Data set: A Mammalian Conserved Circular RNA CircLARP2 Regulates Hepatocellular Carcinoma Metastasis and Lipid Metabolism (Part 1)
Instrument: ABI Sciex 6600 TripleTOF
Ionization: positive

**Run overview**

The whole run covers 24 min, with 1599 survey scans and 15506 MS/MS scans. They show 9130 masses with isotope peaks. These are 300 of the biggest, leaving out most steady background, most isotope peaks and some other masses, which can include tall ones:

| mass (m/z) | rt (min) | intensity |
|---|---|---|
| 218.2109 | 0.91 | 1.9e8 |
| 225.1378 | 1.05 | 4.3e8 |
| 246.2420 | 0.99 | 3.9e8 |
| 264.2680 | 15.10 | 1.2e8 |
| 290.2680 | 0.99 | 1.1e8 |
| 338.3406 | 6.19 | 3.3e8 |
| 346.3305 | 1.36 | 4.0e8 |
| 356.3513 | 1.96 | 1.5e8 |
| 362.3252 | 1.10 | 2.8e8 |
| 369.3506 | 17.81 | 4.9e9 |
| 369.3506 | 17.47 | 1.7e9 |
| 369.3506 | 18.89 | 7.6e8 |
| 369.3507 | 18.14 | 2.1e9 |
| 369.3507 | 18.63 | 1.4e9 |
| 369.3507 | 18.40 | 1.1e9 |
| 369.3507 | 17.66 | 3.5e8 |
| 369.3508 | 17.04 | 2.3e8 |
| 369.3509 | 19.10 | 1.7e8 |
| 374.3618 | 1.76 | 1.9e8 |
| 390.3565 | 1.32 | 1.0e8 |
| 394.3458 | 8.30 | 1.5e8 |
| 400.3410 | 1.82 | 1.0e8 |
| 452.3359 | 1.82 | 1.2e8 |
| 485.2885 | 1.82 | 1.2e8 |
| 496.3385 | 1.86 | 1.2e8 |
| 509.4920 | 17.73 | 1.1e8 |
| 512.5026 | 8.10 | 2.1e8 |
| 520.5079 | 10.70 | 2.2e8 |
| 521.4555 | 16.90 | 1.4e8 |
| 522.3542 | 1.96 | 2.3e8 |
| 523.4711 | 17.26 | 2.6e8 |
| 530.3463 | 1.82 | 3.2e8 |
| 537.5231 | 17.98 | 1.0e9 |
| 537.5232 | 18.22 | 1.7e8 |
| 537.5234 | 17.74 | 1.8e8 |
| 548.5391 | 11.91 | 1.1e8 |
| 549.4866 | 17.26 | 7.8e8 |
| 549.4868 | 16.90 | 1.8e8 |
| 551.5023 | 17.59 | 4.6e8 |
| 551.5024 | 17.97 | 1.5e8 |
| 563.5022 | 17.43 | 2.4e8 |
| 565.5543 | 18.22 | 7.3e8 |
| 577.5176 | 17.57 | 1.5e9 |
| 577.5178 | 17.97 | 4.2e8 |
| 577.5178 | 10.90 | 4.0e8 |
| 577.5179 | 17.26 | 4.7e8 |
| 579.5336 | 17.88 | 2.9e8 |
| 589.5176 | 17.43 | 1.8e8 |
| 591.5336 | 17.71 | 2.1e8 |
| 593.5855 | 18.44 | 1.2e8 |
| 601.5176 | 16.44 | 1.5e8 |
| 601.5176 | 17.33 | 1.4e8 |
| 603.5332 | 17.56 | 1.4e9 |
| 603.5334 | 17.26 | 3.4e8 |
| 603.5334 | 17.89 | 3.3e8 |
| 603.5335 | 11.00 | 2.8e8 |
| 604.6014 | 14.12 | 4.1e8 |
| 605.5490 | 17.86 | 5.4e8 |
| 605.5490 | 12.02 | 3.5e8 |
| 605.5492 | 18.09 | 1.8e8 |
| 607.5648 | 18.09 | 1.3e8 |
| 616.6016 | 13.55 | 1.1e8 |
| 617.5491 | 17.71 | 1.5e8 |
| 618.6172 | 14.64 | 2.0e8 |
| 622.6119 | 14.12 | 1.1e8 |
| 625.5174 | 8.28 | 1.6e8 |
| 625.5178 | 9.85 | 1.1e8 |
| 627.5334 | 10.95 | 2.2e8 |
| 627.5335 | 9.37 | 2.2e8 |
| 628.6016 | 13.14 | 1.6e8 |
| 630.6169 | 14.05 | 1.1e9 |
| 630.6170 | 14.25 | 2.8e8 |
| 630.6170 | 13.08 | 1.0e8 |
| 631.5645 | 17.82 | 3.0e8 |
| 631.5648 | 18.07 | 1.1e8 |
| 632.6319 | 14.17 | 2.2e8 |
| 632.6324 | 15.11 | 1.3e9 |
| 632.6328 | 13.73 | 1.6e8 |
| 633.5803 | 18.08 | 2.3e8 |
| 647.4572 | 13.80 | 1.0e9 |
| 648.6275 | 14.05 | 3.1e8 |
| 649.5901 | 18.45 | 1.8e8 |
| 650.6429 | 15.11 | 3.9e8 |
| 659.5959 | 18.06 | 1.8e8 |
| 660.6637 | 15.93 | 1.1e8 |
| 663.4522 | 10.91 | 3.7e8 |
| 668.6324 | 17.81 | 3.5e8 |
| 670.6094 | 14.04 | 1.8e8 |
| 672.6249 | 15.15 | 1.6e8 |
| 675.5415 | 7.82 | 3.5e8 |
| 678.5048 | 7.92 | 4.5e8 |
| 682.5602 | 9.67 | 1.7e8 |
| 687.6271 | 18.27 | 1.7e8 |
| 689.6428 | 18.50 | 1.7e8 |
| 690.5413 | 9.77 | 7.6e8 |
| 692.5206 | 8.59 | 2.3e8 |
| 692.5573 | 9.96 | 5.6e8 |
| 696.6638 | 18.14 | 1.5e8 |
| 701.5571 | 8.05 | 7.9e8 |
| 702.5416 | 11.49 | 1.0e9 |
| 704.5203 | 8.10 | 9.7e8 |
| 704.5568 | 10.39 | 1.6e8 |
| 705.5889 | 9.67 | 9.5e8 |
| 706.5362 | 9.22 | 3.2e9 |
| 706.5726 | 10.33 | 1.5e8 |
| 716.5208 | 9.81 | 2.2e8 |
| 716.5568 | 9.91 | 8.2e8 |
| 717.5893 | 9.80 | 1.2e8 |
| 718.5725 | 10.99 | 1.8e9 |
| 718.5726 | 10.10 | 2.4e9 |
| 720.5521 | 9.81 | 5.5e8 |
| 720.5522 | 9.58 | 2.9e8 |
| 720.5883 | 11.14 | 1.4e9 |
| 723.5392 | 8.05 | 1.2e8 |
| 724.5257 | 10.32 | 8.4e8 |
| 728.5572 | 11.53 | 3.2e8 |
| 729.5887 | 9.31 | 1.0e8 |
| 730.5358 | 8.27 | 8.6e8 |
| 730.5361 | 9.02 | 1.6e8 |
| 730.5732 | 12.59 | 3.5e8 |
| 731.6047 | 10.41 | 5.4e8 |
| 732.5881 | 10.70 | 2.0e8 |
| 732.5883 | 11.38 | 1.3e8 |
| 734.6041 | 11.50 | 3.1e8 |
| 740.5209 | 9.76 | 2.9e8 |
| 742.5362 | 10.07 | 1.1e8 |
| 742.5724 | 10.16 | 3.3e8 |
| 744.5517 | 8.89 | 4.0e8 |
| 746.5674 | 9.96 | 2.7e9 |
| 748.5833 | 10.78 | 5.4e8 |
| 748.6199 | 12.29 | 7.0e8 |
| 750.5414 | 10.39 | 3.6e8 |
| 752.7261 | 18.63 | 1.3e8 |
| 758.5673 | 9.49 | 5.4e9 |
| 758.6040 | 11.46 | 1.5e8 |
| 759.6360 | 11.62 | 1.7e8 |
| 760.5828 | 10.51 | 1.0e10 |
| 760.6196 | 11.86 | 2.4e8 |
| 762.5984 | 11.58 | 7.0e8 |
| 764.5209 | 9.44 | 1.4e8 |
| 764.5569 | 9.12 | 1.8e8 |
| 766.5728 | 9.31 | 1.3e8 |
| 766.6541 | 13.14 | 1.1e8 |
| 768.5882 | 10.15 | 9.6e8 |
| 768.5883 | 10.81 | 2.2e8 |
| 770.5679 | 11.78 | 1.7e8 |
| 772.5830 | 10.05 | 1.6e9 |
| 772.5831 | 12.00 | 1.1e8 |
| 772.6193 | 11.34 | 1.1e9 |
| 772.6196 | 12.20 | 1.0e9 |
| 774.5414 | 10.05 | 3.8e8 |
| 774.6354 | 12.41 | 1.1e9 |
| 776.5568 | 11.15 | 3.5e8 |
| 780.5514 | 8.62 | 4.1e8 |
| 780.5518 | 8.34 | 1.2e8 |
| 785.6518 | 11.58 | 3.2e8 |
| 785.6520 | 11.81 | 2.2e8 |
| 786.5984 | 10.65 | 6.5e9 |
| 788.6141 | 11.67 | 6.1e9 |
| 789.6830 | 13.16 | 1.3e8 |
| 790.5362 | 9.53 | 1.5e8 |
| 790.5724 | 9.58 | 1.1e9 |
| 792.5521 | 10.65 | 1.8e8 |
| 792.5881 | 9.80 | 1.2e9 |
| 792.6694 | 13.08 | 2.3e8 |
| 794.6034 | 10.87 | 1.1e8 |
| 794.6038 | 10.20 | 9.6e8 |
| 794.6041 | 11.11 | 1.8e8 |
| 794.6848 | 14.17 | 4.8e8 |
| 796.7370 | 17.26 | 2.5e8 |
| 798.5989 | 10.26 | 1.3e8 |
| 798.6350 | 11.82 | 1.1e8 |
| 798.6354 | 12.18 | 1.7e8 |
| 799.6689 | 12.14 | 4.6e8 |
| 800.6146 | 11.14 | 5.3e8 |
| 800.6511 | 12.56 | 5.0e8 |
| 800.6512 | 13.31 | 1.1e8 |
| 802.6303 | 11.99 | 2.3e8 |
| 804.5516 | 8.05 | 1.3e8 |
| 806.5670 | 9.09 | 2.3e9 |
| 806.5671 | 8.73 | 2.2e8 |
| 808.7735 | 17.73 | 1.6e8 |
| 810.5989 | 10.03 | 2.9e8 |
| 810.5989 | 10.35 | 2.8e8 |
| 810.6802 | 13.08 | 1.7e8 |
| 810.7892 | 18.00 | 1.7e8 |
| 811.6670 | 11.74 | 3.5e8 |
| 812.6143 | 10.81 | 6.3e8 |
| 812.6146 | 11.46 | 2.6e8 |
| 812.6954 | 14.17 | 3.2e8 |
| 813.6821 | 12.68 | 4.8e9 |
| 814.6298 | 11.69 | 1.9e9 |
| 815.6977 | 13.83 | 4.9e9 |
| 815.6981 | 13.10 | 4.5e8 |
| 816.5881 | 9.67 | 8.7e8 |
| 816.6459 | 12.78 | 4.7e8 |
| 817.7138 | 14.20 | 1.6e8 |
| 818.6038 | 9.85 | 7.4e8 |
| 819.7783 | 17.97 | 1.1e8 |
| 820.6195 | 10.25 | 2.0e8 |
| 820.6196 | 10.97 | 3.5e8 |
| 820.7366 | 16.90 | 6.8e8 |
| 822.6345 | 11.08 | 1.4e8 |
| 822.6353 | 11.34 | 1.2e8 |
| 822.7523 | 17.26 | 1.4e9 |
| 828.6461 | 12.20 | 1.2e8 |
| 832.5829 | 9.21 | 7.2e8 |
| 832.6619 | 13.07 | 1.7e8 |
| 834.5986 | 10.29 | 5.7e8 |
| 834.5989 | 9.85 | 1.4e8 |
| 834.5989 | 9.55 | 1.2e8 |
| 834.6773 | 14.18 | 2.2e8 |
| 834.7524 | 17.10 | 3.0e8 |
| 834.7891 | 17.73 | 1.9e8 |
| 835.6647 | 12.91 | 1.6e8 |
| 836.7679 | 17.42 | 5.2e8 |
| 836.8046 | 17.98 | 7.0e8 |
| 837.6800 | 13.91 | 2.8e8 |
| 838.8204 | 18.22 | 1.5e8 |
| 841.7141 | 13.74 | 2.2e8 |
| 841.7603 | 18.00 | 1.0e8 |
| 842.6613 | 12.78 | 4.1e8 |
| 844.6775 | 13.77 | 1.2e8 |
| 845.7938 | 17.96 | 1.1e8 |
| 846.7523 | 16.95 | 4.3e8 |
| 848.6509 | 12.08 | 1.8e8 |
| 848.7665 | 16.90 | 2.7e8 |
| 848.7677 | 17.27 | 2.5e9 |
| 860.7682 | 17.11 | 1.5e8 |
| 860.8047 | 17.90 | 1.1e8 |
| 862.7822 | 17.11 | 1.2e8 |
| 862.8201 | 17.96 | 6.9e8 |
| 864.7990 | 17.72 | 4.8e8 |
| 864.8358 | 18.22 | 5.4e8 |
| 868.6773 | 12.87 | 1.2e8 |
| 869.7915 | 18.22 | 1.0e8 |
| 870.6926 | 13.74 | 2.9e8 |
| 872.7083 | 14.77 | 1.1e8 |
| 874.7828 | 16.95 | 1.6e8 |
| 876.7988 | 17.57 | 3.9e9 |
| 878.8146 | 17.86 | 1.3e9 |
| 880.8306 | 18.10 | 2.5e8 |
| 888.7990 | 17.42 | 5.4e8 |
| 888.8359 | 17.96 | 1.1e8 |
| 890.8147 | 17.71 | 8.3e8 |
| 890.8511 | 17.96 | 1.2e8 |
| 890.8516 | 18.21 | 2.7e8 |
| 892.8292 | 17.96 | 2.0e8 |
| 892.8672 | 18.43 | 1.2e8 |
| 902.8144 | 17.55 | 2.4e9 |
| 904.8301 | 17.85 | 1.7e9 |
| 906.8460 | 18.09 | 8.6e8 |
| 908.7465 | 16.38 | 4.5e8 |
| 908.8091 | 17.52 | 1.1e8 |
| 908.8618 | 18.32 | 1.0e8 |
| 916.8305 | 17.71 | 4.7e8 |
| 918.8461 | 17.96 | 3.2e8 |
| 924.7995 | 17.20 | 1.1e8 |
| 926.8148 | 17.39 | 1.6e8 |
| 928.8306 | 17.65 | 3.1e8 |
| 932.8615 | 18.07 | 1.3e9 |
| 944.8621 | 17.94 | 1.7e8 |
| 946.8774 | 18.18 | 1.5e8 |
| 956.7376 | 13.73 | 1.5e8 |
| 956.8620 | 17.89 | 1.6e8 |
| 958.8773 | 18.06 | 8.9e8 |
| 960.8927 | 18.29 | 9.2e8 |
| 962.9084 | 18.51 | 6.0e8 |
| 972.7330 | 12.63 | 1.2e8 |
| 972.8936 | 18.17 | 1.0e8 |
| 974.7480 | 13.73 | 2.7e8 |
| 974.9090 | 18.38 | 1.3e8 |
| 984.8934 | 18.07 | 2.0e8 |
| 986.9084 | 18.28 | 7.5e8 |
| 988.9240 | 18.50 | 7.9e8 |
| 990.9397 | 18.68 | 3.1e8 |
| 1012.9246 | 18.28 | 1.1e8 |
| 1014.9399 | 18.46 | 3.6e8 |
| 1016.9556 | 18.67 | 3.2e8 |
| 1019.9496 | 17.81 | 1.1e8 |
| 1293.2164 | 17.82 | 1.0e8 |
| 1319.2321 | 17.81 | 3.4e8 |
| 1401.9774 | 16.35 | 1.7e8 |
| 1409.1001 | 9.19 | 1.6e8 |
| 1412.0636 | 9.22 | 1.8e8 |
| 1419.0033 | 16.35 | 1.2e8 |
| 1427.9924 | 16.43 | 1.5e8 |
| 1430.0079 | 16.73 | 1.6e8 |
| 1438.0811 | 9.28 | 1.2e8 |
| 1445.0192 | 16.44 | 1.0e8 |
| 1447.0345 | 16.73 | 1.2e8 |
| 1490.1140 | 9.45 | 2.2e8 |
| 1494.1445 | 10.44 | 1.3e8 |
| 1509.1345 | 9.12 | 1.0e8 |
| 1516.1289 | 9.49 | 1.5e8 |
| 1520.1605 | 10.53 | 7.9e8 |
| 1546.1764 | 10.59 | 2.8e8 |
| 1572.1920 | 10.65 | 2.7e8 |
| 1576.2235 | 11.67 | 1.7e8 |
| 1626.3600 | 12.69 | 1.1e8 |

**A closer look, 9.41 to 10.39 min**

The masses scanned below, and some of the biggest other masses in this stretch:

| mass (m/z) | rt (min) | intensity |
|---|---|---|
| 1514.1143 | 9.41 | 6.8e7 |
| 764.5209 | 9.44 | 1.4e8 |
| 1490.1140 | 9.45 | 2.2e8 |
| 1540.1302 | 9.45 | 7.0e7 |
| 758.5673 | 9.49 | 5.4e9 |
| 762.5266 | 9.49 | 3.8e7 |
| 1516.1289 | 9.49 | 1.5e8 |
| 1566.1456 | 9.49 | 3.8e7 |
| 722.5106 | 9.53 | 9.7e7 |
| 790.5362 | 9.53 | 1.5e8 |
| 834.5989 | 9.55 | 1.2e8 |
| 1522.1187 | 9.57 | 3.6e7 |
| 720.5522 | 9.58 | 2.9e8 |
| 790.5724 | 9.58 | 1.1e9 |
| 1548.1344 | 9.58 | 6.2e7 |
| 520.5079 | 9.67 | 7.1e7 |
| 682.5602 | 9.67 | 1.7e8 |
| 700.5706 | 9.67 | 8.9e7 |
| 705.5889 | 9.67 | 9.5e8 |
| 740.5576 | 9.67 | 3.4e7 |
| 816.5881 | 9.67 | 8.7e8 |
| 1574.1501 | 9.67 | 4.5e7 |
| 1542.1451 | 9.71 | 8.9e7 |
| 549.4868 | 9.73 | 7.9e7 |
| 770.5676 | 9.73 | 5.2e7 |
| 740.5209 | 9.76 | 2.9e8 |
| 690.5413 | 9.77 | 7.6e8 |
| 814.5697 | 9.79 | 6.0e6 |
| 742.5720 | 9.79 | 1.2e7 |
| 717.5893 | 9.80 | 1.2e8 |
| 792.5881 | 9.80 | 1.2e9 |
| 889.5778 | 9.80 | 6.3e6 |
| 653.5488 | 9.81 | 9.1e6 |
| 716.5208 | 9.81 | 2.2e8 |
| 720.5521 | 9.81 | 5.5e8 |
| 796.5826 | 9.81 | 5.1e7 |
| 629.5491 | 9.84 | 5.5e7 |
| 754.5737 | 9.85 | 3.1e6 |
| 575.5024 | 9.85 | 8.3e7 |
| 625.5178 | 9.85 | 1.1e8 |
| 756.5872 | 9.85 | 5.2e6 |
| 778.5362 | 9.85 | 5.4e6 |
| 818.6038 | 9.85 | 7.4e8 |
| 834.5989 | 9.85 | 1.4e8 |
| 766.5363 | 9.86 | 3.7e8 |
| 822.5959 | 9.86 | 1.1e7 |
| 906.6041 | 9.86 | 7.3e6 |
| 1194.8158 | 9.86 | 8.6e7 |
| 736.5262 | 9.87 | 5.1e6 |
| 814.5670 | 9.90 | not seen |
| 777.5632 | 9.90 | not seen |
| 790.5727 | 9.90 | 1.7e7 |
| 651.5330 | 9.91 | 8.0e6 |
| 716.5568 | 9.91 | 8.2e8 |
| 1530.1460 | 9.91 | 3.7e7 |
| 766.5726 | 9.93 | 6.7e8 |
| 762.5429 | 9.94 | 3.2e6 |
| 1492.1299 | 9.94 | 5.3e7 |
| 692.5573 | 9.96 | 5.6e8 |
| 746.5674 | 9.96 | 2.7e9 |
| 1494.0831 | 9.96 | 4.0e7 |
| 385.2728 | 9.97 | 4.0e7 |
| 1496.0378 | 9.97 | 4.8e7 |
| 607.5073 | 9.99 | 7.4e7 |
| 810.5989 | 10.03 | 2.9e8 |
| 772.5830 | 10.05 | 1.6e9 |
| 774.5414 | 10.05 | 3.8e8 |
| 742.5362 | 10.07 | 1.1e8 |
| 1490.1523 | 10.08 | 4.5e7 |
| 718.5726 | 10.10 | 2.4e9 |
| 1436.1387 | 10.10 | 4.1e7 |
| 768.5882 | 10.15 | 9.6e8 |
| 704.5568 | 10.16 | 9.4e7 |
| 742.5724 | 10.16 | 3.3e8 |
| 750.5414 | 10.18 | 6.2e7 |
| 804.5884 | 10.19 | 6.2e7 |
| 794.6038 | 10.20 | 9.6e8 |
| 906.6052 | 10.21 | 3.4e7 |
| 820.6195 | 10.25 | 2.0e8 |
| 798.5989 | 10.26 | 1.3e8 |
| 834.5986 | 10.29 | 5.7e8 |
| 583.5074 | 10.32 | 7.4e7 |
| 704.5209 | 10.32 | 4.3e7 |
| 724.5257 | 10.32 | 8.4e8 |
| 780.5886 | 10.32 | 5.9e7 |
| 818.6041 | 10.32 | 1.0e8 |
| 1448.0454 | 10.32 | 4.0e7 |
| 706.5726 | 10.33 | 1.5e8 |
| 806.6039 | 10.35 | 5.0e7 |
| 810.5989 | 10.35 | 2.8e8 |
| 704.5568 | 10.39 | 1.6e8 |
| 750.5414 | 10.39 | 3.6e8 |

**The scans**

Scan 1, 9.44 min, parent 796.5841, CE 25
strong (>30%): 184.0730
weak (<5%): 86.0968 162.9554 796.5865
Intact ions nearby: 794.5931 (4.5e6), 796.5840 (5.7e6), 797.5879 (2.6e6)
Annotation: Ion formula probably C45H83NO8P+. Confidence 0.88. Class: Glycerophospholipids.
Fragment ions: 796.5865 precursor | 184.0730 C5H15NO4P+ | 86.0968 C5H12N+

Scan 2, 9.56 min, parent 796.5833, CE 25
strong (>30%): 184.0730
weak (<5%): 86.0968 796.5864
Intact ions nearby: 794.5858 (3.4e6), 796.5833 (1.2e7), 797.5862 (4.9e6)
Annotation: Ion formula probably C45H83NO8P+. Confidence 0.88. Class: Glycerophospholipids.
Fragment ions: 796.5864 precursor | 184.0730 C5H15NO4P+

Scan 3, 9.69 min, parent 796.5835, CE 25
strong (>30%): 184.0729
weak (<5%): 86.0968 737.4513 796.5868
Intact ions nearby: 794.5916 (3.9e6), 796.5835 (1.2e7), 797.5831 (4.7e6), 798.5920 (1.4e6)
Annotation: Ion formula probably C45H83NO8P+. Confidence 0.88. Class: Glycerophospholipids.
Fragment ions: 796.5868 precursor | 184.0729 C5H15NO4P+ | 86.0968 C5H12N+

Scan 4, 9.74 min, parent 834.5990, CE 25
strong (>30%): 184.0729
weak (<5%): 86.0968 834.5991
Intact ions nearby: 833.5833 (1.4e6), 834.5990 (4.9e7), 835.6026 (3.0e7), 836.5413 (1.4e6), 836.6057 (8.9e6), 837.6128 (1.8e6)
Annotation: Likely formula C48H84NO8P ([M+H]+, ion C48H85NO8P+). Confidence 1.00. Class: Glycerophospholipids.
Fragment ions: 834.5991 precursor | 184.0729 C5H15NO4P+

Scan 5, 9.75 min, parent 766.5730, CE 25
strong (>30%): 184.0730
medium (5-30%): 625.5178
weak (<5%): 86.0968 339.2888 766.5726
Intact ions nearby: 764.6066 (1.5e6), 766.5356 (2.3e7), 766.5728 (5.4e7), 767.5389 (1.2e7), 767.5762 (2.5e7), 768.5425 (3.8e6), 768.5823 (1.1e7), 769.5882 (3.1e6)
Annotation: ether phosphatidylcholine; PC O-36:5; C44H80NO7P; [M+H]+. Only the total of carbons and double bonds is known.
Fragment ions: 766.5726 precursor | 184.0730 C5H15NO4P+

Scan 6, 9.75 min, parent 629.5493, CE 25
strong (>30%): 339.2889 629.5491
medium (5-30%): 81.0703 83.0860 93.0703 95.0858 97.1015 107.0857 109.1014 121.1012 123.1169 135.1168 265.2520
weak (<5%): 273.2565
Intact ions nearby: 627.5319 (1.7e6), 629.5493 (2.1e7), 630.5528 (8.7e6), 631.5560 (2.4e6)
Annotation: Ion formula C41H73O4+; adduct and structure open. Confidence 0.99. Class: Glycerolipids.
Fragment ions: 629.5491 precursor | 339.2889 C21H39O3+ | 265.2520 C18H33O+ | 135.1168 C10H15+ | 123.1169 C9H15+ | 121.1012 C9H13+ | 109.1014 C8H13+ | 107.0857 C8H11+ | 97.1015 C7H13+ | 95.0858 C7H11+ | 93.0703 C7H9+ | 83.0860 C6H11+ | 81.0703 C6H9+

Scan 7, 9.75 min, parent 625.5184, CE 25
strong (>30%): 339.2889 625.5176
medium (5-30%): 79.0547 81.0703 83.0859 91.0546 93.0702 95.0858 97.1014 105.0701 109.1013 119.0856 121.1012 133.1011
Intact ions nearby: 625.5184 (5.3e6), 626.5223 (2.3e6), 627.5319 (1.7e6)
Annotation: Likely formula C41H70O5 ([M+H-H2O]+, ion C41H69O4+). Confidence 0.97. Class: Glycerolipids.
Fragment ions: 625.5176 precursor | 339.2889 C21H39O3+ | 133.1011 C10H13+ | 121.1012 C9H13+ | 119.0856 C9H11+ | 109.1013 C8H13+ | 105.0701 C8H9+ | 97.1014 C7H13+ | 95.0858 C7H11+ | 93.0702 C7H9+ | 91.0546 C7H7+ | 83.0859 C6H11+ | 81.0703 C6H9+ | 79.0547 C6H7+

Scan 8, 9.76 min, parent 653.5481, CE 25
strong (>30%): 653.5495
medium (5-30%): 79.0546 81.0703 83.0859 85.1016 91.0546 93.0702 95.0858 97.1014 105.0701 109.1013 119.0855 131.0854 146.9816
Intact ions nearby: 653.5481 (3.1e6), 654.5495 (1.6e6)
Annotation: Ion formula probably C43H73O4+. Confidence 0.88. Class: Glycerolipids.
Fragment ions: 653.5495 precursor | 131.0854 C10H11+ | 119.0855 C9H11+ | 109.1013 C8H13+ | 105.0701 C8H9+ | 97.1014 C7H13+ | 95.0858 C7H11+ | 93.0702 C7H9+ | 91.0546 C7H7+ | 85.1016 C6H13+ | 83.0859 C6H11+ | 81.0703 C6H9+ | 79.0546 C6H7+

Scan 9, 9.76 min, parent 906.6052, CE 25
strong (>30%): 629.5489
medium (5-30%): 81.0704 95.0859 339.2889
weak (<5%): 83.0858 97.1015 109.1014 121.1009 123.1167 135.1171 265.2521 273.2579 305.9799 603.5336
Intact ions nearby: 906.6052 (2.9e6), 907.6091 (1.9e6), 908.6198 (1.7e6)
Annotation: phosphatidylinositol; PI 38:3; C47H85O13P; [M+NH4]+.
Fragment ions: 629.5489 C41H73O4+ | 339.2889 C21H39O3+ | 109.1014 C8H13+ | 95.0859 C7H11+ | 81.0704 C6H9+

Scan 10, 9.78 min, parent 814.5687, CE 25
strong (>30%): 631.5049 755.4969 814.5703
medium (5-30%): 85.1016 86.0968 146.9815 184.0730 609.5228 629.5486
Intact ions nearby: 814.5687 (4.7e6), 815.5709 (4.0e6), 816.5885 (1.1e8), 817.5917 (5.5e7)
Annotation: Probably PC O-38:6, C46H82NO7P, as [M+Na]+. Confidence 0.90.
Fragment ions: 814.5703 precursor | 755.4969 C43H73NaO7P+ (loss of C3H9N) | 629.5486 C39H74NaO4+ | 146.9815 C2H5NaO4P+ | 86.0968 C5H12N+ | 85.1016 C6H13+

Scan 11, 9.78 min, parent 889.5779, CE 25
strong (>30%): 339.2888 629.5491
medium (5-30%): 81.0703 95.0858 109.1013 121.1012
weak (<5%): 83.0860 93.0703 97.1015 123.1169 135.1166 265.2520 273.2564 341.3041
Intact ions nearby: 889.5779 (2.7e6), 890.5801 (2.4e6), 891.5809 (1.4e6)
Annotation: A weak lead: PI 38:3, C47H85O13P, [M+H]+. Confidence 0.59.
Fragment ions: 629.5491 C41H73O4+ | 339.2888 C21H39O3+ | 265.2520 C18H33O+ | 121.1012 C9H13+ | 109.1013 C8H13+ | 97.1015 C7H13+ | 95.0858 C7H11+ | 83.0860 C6H11+ | 81.0703 C6H9+

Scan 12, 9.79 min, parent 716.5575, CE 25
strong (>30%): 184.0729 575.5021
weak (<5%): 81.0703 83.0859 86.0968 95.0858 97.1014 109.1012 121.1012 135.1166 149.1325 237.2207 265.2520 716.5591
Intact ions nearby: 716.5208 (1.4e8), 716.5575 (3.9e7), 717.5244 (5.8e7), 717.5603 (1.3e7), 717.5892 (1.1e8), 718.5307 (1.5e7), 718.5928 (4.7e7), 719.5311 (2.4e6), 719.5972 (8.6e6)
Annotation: Likely formula C40H78NO7P ([M+H]+, ion C40H79NO7P+). Confidence 0.88. Class: Glycerophospholipids. This scan alone may not settle the call. The spectrum may be mixed.
Fragment ions: 716.5591 precursor | 575.5021 C37H67O4+ | 265.2520 C18H33O+ | 237.2207 C16H29O+ | 184.0729 C5H15NO4P+ | 135.1166 C10H15+ | 95.0858 C7H11+ | 81.0703 C6H9+

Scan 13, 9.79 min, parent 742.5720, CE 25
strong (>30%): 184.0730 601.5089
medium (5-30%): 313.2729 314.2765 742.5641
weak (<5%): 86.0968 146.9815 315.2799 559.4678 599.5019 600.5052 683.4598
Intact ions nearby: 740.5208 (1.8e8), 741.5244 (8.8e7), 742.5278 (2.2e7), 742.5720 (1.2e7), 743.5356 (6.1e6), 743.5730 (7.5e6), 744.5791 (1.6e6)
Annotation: Lipid PC O-34:3 (C42H80NO7P, [M+H]+); chains and positions are not fixed. This scan alone may not settle the call. Confidence 0.90. The spectrum may be mixed.
Fragment ions: 601.5089 C38H67NO4+• | 313.2729 C19H37O3+ | 184.0730 C5H15NO4P+

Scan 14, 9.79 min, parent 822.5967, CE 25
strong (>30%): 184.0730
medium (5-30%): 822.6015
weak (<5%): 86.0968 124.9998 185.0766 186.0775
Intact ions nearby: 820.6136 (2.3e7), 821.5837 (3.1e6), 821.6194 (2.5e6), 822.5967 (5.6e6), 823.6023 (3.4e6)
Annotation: Ion formula C47H85NO8P+; adduct and structure open. Confidence 0.99. Class: Glycerophospholipids.
Fragment ions: 822.6015 precursor | 184.0730 C5H15NO4P+ | 86.0968 C5H12N+

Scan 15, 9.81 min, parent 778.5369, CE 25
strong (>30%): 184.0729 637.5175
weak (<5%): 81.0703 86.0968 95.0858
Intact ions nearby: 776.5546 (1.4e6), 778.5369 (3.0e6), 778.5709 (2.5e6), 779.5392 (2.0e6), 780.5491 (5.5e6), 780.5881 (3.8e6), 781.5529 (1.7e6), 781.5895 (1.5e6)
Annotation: Ion formula C44H77NO8P+; adduct and structure open. Confidence 1.00. Class: Glycerophospholipids.
Fragment ions: 184.0729 C5H15NO4P+ | 86.0968 C5H12N+

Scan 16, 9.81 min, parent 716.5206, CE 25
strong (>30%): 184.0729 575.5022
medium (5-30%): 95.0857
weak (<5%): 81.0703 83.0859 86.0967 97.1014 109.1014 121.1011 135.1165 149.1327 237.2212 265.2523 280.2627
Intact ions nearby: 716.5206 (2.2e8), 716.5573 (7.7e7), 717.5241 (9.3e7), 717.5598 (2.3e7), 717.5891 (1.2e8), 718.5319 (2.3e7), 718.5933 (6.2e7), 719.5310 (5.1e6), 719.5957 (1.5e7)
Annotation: Ion formula C39H75NO8P+; adduct and structure open. Confidence 1.00. Class: Glycerophospholipids.
Fragment ions: 575.5022 C37H67O4+ | 265.2523 C18H33O+ | 237.2212 C16H29O+ | 184.0729 C5H15NO4P+ | 135.1165 C10H15+ | 95.0857 C7H11+

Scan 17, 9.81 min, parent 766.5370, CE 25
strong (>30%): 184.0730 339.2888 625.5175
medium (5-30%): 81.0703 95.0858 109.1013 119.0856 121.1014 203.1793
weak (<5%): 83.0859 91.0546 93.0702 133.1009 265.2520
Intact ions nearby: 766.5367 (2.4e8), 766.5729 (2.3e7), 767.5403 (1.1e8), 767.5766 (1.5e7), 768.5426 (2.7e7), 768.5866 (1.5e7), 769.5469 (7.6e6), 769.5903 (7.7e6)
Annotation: Ion formula C43H77NO8P+; adduct and structure open.

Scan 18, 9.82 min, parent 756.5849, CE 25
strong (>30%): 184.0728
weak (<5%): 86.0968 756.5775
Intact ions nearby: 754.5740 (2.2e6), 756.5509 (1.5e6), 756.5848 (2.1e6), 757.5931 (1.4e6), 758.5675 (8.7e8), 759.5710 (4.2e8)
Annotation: Ion formula probably C43H83NO7P+.
Fragment ions: 184.0728 C5H15NO4P+

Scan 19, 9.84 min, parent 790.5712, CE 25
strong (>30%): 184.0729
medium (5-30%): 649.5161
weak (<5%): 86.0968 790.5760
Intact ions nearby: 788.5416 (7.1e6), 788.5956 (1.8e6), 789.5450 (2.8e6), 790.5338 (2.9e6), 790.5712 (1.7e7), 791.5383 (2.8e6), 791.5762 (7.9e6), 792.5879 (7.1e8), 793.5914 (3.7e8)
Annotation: Lipid PC O-38:7 (C46H80NO7P, [M+H]+); chains and positions are not fixed. Confidence 0.92.
Fragment ions: 790.5760 precursor | 649.5161 C36H74O7P+ | 184.0729 C5H15NO4P+

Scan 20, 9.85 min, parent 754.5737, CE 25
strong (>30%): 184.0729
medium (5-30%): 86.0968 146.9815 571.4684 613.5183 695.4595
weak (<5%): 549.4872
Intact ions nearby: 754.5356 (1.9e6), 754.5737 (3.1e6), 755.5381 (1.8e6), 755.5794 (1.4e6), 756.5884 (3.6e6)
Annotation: Ion formula probably C43H81NO7P+. Confidence 0.66.
Fragment ions: 613.5183 C40H69O4+ | 549.4872 C35H65O4+ | 184.0729 C5H15NO4P+ | 86.0968 C5H12N+

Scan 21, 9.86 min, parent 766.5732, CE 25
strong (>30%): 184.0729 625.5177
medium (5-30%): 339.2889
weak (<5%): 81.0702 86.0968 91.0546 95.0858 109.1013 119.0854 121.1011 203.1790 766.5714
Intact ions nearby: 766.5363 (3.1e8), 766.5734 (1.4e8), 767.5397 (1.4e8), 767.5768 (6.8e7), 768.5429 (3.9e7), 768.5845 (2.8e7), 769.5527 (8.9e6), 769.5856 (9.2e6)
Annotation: Ion formula C44H81NO7P+; adduct and structure open. Confidence 0.90. Class: Glycerophospholipids.
Fragment ions: 766.5714 precursor | 339.2889 C21H39O3+ | 184.0729 C5H15NO4P+

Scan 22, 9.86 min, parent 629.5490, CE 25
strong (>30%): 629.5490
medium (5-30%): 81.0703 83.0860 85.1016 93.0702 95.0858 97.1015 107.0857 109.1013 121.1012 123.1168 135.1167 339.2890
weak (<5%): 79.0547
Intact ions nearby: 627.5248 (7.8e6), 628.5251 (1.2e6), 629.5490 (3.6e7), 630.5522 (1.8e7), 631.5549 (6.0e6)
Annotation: Ion formula C41H73O4+; adduct and structure open. Confidence 0.99. Class: Glycerolipids.
Fragment ions: 629.5490 precursor | 339.2890 C21H39O3+ | 135.1167 C10H15+ | 123.1168 C9H15+ | 121.1012 C9H13+ | 109.1013 C8H13+ | 107.0857 C8H11+ | 97.1015 C7H13+ | 95.0858 C7H11+ | 93.0702 C7H9+ | 85.1016 C6H13+ | 83.0860 C6H11+ | 81.0703 C6H9+ | 79.0547 C6H7+

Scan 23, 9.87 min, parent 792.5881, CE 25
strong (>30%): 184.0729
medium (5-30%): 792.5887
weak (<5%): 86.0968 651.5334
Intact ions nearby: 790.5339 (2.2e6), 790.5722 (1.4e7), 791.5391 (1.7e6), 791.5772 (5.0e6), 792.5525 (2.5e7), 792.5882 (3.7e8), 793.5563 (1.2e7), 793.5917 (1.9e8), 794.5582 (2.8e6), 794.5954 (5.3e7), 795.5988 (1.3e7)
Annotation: Elutes with scan 10, and together they fit one molecule, C46H82NO7P, as [M+Na]+ there and [M+H]+ here. The ion is then C46H83NO7P+.
Fragment ions: 792.5887 precursor | 184.0729 C5H15NO4P+

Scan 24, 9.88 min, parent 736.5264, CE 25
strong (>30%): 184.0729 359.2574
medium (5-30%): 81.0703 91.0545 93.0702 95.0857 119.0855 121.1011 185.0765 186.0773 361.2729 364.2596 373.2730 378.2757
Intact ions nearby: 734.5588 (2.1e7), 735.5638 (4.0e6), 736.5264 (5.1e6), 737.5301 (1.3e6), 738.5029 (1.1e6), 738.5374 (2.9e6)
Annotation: ether phosphatidylcholine; PC O-34:6; C42H74NO7P; [M+H]+. Only the total of carbons and double bonds is known.
Fragment ions: 378.2757 C23H38O4+• | 373.2730 C24H37O3+ | 361.2729 C23H37O3+ | 359.2574 C23H35O3+ | 184.0729 C5H15NO4P+ | 121.1011 C9H13+ | 119.0855 C9H11+ | 95.0857 C7H11+ | 93.0702 C7H9+ | 91.0545 C7H7+ | 81.0703 C6H9+

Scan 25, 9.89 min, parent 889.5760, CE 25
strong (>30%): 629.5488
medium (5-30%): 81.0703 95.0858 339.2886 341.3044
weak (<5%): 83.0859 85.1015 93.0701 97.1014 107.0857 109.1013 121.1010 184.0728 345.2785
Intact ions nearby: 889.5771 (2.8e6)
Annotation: A weak lead: PI 38:3, C47H85O13P, [M+H]+. Confidence 0.50.
Fragment ions: 629.5488 C41H73O4+ | 341.3044 C21H41O3+ | 339.2886 C21H39O3+ | 109.1013 C8H13+ | 95.0858 C7H11+ | 93.0701 C7H9+ | 81.0703 C6H9+

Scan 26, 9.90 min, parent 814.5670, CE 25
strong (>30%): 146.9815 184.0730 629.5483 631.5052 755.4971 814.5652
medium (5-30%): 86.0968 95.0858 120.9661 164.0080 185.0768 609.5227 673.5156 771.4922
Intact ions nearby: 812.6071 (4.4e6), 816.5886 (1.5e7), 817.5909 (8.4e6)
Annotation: Likely formula C46H82NO7P ([M+Na]+, ion C46H82NNaO7P+). Confidence 0.77. Class: Glycerophospholipids.
Fragment ions: 814.5652 precursor | 755.4971 C43H73NaO7P+ (loss of C3H9N) | 629.5483 C39H74NaO4+ | 164.0080 C2H8NNaO4P+ | 146.9815 C2H5NaO4P+ | 95.0858 C7H11+ | 86.0968 C5H12N+

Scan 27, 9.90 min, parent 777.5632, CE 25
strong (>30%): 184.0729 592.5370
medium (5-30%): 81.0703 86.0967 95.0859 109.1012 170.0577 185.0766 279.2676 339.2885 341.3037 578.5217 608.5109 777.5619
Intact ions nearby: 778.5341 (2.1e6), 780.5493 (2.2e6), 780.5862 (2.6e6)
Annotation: Small ions: 109.1012 C8H13+, 95.0859 C7H11+, 86.0967 C5H12N+, 81.0703 C6H9+.

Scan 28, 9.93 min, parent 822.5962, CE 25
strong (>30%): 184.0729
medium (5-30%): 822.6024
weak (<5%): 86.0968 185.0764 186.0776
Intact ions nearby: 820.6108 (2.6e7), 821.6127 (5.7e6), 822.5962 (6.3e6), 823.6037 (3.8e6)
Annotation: Ion formula C47H85NO8P+; adduct and structure open. Confidence 0.99. Class: Glycerophospholipids.
Fragment ions: 822.6024 precursor | 184.0729 C5H15NO4P+

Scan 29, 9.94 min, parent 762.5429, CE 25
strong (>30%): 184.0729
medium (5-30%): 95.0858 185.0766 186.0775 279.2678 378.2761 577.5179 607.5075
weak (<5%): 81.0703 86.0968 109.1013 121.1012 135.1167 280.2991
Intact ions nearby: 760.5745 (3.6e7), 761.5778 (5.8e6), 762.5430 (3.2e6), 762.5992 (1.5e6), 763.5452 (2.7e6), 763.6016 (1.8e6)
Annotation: Level 3: PC O-36:7 | C44H76NO7P | [M+H]+. Sum composition; the individual chains are not resolved.
Fragment ions: 577.5179 C37H69O4+ | 378.2761 C19H41NO4P+ | 279.2678 C19H35O+ | 184.0729 C5H15NO4P+ | 95.0858 C7H11+ | 81.0703 C6H9+

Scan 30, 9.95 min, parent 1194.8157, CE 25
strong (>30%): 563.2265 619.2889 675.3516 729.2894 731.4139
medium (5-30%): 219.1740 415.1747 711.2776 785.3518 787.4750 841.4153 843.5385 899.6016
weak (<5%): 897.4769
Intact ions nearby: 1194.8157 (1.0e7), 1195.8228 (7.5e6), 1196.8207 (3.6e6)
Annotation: Ion formula probably C73H112NO12+. Confidence 0.35.
Fragment ions: 899.6016 C56H83O9+ | 897.4769 C53H69O12+ | 843.5385 C52H75O9+ | 841.4153 C49H61O12+ | 785.3518 C45H53O12+ | 731.4139 C44H59O9+ | 729.2894 C41H45O12+ | 675.3516 C40H51O9+ | 415.1747 C23H27O7+ | 219.1740 C15H23O+

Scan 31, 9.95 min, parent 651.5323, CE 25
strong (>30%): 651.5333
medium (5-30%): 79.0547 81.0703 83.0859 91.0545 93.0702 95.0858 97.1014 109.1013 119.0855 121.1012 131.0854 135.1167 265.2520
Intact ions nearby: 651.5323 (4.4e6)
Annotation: Ion formula probably C43H71O4+.
Fragment ions: 651.5333 precursor | 265.2520 C18H33O+ | 135.1167 C10H15+ | 131.0854 C10H11+ | 121.1012 C9H13+ | 119.0855 C9H11+ | 109.1013 C8H13+ | 97.1014 C7H13+ | 95.0858 C7H11+ | 93.0702 C7H9+ | 91.0545 C7H7+ | 83.0859 C6H11+ | 81.0703 C6H9+ | 79.0547 C6H7+

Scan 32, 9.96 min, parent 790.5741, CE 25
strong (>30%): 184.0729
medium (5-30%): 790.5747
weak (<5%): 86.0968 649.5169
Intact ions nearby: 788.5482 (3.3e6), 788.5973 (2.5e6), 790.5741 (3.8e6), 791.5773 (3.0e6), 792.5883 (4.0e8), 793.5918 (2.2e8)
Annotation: Lipid: PC O-38:7 (C46H80NO7P, [M+H]+). Sum composition; the individual chains are not resolved.
Fragment ions: 790.5747 precursor | 184.0729 C5H15NO4P+ | 86.0968 C5H12N+

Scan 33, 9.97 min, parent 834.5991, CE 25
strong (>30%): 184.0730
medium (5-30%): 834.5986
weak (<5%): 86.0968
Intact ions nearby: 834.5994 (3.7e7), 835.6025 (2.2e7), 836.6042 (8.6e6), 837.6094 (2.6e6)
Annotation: Likely formula C48H84NO8P ([M+H]+, ion C48H85NO8P+). Confidence 1.00. Class: Glycerophospholipids.
Fragment ions: 834.5986 precursor | 184.0730 C5H15NO4P+

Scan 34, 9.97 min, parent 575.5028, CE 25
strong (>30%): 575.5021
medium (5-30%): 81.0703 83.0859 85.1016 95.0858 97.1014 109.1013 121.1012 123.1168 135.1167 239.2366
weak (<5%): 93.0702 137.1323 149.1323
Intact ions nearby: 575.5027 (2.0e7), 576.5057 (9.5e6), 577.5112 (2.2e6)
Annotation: Ion formula C37H67O4+; adduct and structure open. Confidence 1.00. Class: Glycerolipids.
Fragment ions: 575.5021 precursor | 239.2366 C16H31O+ | 149.1323 C11H17+ | 137.1323 C10H17+ | 135.1167 C10H15+ | 123.1168 C9H15+ | 121.1012 C9H13+ | 109.1013 C8H13+ | 97.1014 C7H13+ | 95.0858 C7H11+ | 93.0702 C7H9+ | 85.1016 C6H13+ | 83.0859 C6H11+ | 81.0703 C6H9+

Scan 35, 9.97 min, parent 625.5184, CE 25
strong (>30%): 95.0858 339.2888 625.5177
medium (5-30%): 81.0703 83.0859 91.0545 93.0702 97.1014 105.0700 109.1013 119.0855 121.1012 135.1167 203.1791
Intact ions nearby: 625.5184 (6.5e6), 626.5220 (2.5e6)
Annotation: Likely formula C41H70O5 ([M+H-H2O]+, ion C41H69O4+). Confidence 0.97. Class: Glycerolipids.
Fragment ions: 625.5177 precursor | 339.2888 C21H39O3+ | 203.1791 C15H23+ | 135.1167 C10H15+ | 121.1012 C9H13+ | 119.0855 C9H11+ | 109.1013 C8H13+ | 105.0700 C8H9+ | 97.1014 C7H13+ | 95.0858 C7H11+ | 93.0702 C7H9+ | 91.0545 C7H7+ | 83.0859 C6H11+ | 81.0703 C6H9+

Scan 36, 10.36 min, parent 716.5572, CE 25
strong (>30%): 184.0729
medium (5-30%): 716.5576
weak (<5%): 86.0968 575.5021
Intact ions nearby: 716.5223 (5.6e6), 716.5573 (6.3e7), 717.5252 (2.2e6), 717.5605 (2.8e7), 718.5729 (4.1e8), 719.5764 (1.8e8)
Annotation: Lipid: PC O-32:2 (C40H78NO7P, [M+H]+).
Fragment ions: 716.5576 precursor | 184.0729 C5H15NO4P+

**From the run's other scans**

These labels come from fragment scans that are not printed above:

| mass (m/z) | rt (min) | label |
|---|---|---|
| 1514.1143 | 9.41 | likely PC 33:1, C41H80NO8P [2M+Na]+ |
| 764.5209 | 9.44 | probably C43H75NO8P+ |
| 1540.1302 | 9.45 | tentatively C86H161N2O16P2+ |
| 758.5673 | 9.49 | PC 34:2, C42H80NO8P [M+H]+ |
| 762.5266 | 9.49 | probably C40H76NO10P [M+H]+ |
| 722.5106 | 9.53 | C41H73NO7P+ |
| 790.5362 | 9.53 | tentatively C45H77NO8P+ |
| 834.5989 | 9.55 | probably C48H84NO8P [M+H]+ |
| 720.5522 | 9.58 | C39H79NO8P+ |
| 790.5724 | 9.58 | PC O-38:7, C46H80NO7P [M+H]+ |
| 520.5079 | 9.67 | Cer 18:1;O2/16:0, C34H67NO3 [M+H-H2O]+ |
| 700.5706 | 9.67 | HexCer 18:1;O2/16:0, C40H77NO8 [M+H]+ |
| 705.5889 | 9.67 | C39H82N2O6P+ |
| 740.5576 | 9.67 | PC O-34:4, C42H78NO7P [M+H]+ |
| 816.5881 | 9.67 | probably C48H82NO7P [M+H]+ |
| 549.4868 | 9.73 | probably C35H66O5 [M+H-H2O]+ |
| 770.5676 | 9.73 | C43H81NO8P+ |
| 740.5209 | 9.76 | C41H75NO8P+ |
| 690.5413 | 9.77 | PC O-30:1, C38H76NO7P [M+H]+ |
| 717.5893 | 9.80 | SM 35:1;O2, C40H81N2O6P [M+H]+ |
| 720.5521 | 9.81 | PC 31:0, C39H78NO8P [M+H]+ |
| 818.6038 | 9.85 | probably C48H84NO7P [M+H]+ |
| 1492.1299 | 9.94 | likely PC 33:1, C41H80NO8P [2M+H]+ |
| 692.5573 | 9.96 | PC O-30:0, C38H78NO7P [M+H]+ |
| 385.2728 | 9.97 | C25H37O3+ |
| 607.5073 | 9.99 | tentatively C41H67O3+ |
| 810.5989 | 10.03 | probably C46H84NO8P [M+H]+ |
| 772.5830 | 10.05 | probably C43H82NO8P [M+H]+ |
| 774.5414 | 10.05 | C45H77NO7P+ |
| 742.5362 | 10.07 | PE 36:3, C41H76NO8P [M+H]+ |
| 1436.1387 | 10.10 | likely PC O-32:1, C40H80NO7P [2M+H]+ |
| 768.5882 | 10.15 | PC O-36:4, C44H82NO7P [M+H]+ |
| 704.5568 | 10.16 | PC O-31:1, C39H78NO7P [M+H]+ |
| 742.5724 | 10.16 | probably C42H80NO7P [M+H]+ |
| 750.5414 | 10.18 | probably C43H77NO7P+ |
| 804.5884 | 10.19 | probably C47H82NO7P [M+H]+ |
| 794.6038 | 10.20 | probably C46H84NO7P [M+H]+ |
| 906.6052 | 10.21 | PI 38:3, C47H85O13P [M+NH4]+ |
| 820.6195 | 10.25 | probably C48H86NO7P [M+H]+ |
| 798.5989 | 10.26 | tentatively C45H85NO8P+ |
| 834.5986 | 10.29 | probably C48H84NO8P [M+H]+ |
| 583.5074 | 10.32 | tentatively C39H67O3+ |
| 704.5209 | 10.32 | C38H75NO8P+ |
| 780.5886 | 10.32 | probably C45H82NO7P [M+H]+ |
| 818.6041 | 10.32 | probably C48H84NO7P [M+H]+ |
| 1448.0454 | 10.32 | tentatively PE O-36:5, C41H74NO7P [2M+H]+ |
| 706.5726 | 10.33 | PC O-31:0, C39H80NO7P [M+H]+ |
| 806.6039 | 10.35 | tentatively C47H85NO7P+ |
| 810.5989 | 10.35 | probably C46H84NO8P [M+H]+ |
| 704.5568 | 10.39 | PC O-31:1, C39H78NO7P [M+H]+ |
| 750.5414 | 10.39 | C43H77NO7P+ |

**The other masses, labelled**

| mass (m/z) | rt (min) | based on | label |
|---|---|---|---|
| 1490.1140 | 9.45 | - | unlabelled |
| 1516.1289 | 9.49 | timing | probably [2M+H]+ of the molecule that gives 758.5673 (PC 34:2) |
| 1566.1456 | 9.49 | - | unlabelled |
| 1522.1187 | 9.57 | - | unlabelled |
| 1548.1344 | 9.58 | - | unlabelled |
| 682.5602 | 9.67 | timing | probably [M+H-H2O]+ of the molecule that gives 700.5706 (HexCer 18:1;O2/16:0) |
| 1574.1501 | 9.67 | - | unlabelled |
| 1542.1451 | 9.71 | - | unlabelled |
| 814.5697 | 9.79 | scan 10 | likely PC O-38:6, C46H82NO7P [M+Na]+ |
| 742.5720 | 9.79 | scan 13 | likely PC O-34:3, C42H80NO7P [M+H]+ (the spectrum may be mixed) |
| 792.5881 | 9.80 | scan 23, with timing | probably [M+H]+ of the molecule that gives 814.5697 (likely PC O-38:6) |
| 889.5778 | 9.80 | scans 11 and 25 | tentatively PI 38:3, C47H85O13P [M+H]+ |
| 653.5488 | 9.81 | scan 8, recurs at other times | tentatively C43H73O4+ (perhaps background, or a peak's tail) |
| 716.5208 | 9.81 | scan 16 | C39H75NO8P+ |
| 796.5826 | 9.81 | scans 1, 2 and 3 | tentatively C45H83NO8P+ |
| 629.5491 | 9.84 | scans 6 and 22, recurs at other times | C41H73O4+ (perhaps background, or a peak's tail) |
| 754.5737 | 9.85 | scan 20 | tentatively C43H81NO7P+ |
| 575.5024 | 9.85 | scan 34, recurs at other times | C37H67O4+ (perhaps background, or a peak's tail) |
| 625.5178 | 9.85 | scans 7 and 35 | probably C41H70O5 [M+H-H2O]+ |
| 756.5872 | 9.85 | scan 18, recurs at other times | tentatively C43H83NO7P+ (perhaps background, or a peak's tail) |
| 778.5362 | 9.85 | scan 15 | C44H77NO8P+ |
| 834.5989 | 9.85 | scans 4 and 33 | probably C48H84NO8P [M+H]+ |
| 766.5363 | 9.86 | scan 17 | probably C43H77NO8P+ |
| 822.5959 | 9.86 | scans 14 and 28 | C47H85NO8P+ |
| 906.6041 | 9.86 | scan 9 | PI 38:3, C47H85O13P [M+NH4]+ |
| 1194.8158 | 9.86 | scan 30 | tentatively C73H112NO12+ |
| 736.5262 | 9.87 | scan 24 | PC O-34:6, C42H74NO7P [M+H]+ |
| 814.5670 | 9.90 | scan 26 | probably C46H82NO7P [M+Na]+ (not in the survey scan, so doubtful) |
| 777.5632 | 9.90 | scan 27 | unlabelled |
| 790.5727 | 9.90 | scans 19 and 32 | PC O-38:7, C46H80NO7P [M+H]+ |
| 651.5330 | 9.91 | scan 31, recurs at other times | tentatively C43H71O4+ (perhaps background, or a peak's tail) |
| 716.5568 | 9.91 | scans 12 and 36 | PC O-32:2, C40H78NO7P [M+H]+ |
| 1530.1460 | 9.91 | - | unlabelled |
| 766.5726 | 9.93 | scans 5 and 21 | PC O-36:5, C44H80NO7P [M+H]+ |
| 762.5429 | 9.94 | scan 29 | PC O-36:7, C44H76NO7P [M+H]+ |
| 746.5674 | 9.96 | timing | probably [M+H]+ of the molecule that gives 1492.1299 (likely PC 33:1) |
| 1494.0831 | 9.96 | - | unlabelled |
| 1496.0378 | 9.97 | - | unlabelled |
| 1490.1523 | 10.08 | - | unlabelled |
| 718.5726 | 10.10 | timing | probably [M+H]+ of the molecule that gives 1436.1387 (likely PC O-32:1) |
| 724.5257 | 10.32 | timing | probably [M+H]+ of the molecule that gives 1448.0454 (tentatively PE O-36:5) |

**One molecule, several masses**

- At 9.49 min, 2 masses probably come from one molecule, PC 34:2 (C42H80NO8P): 758.5673 [M+H]+ and 1516.1289 [2M+H]+.
- At 9.67 min, 2 masses probably come from one molecule, HexCer 18:1;O2/16:0 (C40H77NO8): 700.5706 [M+H]+ and 682.5602 [M+H-H2O]+.
- At 9.79 min, 2 masses probably come from one molecule, likely PC O-38:6 (C46H82NO7P): 814.5697 [M+Na]+ and 792.5881 [M+H]+.
- At 9.94 min, 2 masses probably come from one molecule, likely PC 33:1 (C41H80NO8P): 1492.1299 [2M+H]+ and 746.5674 [M+H]+.
- At 10.10 min, 2 masses probably come from one molecule, likely PC O-32:1 (C40H80NO7P): 1436.1387 [2M+H]+ and 718.5726 [M+H]+.
- At 10.32 min, 2 masses probably come from one molecule, tentatively PE O-36:5 (C41H74NO7P): 1448.0454 [2M+H]+ and 724.5257 [M+H]+.